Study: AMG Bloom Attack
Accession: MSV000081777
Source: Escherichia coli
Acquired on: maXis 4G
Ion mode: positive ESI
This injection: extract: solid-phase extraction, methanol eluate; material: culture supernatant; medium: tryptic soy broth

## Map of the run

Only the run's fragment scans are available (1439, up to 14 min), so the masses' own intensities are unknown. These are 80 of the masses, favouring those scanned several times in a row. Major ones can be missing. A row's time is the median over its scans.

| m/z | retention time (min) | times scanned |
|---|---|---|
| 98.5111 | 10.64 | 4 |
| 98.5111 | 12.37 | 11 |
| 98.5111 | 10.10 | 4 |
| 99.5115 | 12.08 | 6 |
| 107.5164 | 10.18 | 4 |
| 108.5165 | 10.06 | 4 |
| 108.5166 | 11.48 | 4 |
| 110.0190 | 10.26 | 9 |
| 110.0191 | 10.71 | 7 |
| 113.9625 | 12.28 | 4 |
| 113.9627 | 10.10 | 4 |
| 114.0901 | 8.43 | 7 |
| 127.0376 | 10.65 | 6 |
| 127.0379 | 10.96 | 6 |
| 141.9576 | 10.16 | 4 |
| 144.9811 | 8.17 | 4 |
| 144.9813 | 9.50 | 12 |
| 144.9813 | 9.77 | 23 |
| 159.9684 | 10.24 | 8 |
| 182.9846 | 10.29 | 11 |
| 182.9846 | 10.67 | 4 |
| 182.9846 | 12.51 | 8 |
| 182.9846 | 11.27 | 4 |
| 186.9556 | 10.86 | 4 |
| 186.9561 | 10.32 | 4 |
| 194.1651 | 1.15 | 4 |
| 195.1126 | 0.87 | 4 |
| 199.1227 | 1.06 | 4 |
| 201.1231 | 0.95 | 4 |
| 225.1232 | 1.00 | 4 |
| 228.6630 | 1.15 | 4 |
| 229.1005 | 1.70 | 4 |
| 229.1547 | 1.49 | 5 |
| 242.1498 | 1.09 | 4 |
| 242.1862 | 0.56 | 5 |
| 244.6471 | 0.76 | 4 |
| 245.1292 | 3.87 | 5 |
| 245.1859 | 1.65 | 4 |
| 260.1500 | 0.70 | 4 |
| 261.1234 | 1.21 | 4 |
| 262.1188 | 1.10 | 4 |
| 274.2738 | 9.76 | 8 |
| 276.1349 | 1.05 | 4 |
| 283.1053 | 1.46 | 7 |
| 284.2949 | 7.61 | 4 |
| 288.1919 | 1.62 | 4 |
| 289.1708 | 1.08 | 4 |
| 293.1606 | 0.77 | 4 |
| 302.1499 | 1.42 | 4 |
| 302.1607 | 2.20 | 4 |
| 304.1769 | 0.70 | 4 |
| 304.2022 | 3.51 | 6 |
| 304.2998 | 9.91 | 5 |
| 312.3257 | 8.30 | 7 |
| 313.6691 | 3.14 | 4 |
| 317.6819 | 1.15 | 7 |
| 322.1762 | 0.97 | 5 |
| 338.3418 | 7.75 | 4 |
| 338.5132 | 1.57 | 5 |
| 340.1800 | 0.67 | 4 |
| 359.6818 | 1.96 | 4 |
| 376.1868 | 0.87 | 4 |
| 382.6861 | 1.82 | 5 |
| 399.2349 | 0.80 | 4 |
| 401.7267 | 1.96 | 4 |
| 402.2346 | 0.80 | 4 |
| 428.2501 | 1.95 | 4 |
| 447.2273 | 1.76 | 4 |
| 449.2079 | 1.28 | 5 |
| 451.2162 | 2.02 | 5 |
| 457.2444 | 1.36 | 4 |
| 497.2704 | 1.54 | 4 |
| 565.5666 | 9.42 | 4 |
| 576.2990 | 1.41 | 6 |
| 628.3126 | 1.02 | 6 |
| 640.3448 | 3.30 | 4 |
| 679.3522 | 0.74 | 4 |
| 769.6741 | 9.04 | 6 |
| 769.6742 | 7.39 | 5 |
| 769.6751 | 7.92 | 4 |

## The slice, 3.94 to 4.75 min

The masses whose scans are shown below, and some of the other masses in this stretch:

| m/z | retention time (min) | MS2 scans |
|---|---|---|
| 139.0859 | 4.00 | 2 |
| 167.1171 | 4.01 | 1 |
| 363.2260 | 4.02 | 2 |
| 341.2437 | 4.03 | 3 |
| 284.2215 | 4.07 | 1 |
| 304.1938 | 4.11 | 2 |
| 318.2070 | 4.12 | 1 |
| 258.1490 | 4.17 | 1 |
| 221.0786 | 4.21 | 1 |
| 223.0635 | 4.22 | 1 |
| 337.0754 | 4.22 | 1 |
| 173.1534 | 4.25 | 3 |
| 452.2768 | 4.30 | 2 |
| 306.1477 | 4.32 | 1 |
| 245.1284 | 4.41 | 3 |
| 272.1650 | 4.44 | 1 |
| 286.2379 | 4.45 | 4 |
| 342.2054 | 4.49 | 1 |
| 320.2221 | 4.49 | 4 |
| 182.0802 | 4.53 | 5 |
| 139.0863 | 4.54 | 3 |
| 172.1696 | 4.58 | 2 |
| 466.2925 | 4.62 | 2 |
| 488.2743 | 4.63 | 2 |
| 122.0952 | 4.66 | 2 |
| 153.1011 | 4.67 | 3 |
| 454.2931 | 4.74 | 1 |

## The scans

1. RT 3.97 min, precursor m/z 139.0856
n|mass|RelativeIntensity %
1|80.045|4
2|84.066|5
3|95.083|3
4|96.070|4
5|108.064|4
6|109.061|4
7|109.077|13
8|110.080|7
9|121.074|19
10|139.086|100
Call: C7H11N2O+; most likely C7H10N2O as [M+H]+. No structure assigned. A better scan would help confirm this.

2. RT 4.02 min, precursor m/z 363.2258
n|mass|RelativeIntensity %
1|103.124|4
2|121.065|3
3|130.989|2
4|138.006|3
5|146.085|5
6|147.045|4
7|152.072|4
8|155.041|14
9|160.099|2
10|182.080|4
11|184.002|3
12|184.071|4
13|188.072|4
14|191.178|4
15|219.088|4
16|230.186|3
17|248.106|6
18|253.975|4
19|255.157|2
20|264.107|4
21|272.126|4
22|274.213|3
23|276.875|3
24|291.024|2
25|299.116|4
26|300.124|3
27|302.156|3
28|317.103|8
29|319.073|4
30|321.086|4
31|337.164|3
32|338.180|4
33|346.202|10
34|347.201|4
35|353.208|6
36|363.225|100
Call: Composition C18H32N2NaO4+; not identified further. This ion alone may not settle the call.

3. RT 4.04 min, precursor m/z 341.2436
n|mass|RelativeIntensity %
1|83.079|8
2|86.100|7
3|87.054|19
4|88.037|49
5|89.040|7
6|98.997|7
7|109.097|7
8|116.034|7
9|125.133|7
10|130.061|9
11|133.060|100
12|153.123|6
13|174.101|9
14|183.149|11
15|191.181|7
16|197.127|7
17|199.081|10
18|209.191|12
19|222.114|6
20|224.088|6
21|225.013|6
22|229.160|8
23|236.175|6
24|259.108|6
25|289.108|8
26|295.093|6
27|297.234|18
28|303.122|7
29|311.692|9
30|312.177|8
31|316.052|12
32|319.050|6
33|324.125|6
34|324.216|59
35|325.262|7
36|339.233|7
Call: C18H33N2O4+; most likely C18H32N2O4 as [M+H]+. No structure assigned. Class: Carboxylic acids and derivatives.

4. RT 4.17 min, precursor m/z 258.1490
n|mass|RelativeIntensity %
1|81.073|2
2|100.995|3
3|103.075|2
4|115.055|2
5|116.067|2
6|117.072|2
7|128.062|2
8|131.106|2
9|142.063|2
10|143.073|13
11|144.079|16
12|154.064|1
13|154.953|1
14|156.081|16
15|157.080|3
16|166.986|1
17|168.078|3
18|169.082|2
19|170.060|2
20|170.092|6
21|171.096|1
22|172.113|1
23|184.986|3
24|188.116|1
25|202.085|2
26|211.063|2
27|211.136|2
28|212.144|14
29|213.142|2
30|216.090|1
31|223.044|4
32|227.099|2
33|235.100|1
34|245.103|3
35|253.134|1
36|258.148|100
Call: Composition C16H20NO2+; not identified further.

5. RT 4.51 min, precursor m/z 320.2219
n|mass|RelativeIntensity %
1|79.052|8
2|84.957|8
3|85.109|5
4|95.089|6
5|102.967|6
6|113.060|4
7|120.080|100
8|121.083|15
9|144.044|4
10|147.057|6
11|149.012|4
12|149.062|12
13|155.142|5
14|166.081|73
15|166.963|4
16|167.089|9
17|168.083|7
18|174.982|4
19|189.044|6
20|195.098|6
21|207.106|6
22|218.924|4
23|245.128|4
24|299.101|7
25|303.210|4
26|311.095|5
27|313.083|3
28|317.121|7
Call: Composition C19H30NO3+; not identified further. A better scan would help confirm this. Some main peaks are unassigned, so the spectrum may be mixed.

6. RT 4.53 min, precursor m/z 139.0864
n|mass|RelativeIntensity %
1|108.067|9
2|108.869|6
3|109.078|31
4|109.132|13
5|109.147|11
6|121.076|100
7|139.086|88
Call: C7H11N2O+; most likely C7H10N2O as [M+H]+. No structure assigned. A better scan would help confirm this.

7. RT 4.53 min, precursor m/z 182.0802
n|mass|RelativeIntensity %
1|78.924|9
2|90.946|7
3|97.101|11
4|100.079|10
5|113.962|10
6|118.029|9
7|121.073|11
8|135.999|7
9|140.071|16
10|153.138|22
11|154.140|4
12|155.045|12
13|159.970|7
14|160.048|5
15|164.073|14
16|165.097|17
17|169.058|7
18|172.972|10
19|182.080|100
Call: Composition C9H12NO3+; not identified further. A better scan would help confirm this.

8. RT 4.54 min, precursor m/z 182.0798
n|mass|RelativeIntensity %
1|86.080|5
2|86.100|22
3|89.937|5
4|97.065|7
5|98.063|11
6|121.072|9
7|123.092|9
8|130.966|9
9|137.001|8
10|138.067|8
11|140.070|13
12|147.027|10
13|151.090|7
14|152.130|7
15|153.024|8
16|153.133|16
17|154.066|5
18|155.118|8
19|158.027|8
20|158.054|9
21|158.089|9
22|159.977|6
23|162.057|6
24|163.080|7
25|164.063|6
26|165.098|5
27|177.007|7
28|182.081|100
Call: Ion formula probably C9H12NO3+. A better scan would help confirm this.

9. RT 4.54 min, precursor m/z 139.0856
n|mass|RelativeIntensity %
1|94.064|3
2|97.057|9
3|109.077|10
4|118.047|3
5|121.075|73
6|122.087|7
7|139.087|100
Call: C7H11N2O+; most likely C7H10N2O as [M+H]+. No structure assigned.
Candidates for C7H10N2O [M+H]+, with the chance of each: 2-(3-methylpyrazin-2-yl)ethanol, Cc1nccnc1CCO 23%; 2-(6-methylpyrazin-2-yl)ethanol, Cc1cncc(CCO)n1 21%; 2-(5-methylpyrazin-2-yl)ethanol, Cc1cnc(CCO)cn1 5%; 3-(2-methyl-1H-imidazol-5-yl)prop-2-en-1-ol, Cc1ncc(C=CCO)[nH]1 3%; not listed 48%

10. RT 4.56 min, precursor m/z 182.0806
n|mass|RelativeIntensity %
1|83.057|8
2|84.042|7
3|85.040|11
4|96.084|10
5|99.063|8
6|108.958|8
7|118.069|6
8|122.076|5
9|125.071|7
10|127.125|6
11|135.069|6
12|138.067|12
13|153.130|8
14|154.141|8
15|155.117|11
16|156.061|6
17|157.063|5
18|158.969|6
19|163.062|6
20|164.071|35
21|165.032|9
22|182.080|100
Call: Ion formula probably C9H12NO3+.

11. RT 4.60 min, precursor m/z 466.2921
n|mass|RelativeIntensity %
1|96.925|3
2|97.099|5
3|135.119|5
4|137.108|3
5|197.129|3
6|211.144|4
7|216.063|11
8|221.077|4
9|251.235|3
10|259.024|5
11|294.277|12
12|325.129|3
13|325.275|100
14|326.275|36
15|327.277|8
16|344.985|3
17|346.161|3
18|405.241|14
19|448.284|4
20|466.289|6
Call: [M+H]+ of LPE 17:1, C22H44NO7P (rule-based lipid annotation). The chain is known only by its carbons and double bonds.

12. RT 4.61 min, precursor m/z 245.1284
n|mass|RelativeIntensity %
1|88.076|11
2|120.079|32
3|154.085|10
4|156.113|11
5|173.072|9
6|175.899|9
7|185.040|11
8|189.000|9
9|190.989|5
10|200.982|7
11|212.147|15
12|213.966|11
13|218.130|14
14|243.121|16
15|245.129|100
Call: Composition C14H17N2O2+; not identified further. A better scan would help confirm this.

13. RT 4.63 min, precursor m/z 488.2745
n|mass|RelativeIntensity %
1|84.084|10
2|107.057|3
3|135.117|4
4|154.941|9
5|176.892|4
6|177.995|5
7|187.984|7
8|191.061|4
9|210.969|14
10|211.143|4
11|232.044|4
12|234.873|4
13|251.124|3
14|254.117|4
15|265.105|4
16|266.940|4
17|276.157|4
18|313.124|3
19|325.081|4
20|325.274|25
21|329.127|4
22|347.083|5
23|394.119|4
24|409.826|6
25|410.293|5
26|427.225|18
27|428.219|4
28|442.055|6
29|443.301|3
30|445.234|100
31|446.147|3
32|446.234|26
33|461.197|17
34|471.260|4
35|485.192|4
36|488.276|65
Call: Appears at about the same time as scan 11, and together they fit one molecule, C22H44NO7P, as [M+H]+ there and [M+Na]+ here. Probably LPE 17:1, C22H44NO7P, as [M+Na]+.

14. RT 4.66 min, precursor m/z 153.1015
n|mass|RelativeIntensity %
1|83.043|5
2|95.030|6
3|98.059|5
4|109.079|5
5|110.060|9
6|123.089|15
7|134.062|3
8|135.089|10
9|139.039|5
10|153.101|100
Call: C8H13N2O+; most likely C8H12N2O as [M+H]+. No structure assigned.

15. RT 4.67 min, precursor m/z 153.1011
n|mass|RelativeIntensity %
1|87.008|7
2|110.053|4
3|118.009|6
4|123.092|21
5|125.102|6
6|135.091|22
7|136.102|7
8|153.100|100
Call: C8H13N2O+; most likely C8H12N2O as [M+H]+. No structure assigned. A better scan would help confirm this.

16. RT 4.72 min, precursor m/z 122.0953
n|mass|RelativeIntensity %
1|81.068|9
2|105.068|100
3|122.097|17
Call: Composition C8H12N+; not identified further. A better scan would help confirm this.

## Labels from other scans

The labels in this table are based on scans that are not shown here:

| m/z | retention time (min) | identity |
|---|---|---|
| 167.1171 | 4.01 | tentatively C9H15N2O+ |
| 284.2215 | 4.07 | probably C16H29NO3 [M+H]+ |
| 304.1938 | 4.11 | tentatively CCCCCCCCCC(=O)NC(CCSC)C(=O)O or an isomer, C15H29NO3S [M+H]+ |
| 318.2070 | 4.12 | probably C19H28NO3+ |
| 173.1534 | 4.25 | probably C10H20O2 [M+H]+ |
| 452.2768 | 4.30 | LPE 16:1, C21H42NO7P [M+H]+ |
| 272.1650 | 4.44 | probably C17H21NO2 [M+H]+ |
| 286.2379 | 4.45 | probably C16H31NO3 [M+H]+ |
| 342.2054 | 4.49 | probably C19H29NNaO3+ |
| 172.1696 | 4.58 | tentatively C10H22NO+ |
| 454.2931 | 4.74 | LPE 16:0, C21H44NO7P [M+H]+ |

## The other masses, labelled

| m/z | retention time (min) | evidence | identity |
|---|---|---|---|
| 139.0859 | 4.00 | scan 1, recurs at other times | probably C7H10N2O [M+H]+ (perhaps background, or a peak's tail) |
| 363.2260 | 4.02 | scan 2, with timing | probably [M+Na]+ of the molecule that gives 341.2437 (C18H32N2O4) |
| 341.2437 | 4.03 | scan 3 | probably C18H32N2O4 [M+H]+ |
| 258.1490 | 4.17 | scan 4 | C16H20NO2+ |
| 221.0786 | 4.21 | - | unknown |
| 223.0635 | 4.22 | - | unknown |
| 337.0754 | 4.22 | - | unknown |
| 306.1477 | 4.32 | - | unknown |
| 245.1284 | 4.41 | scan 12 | probably C14H17N2O2+ |
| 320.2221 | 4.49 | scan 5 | probably C19H30NO3+ (the spectrum may be mixed) |
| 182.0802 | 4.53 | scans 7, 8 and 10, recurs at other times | probably C9H12NO3+ (perhaps background, or a peak's tail) |
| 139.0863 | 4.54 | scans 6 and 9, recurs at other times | probably C7H10N2O [M+H]+ (perhaps background, or a peak's tail) |
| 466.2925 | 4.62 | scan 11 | LPE 17:1, C22H44NO7P [M+H]+ |
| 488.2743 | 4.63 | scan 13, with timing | probably [M+Na]+ of the molecule that gives 466.2925 (LPE 17:1) |
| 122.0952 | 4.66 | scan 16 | probably C8H12N+ |
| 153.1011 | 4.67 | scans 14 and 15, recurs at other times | probably C8H12N2O [M+H]+ (perhaps background, or a peak's tail) |

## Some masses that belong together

- At 4.03 min, 2 masses probably come from one molecule, C18H32N2O4: 341.2437 [M+H]+ and 363.2260 [M+Na]+.
- At 4.62 min, 2 masses probably come from one molecule, LPE 17:1 (C22H44NO7P): 466.2925 [M+H]+ and 488.2743 [M+Na]+.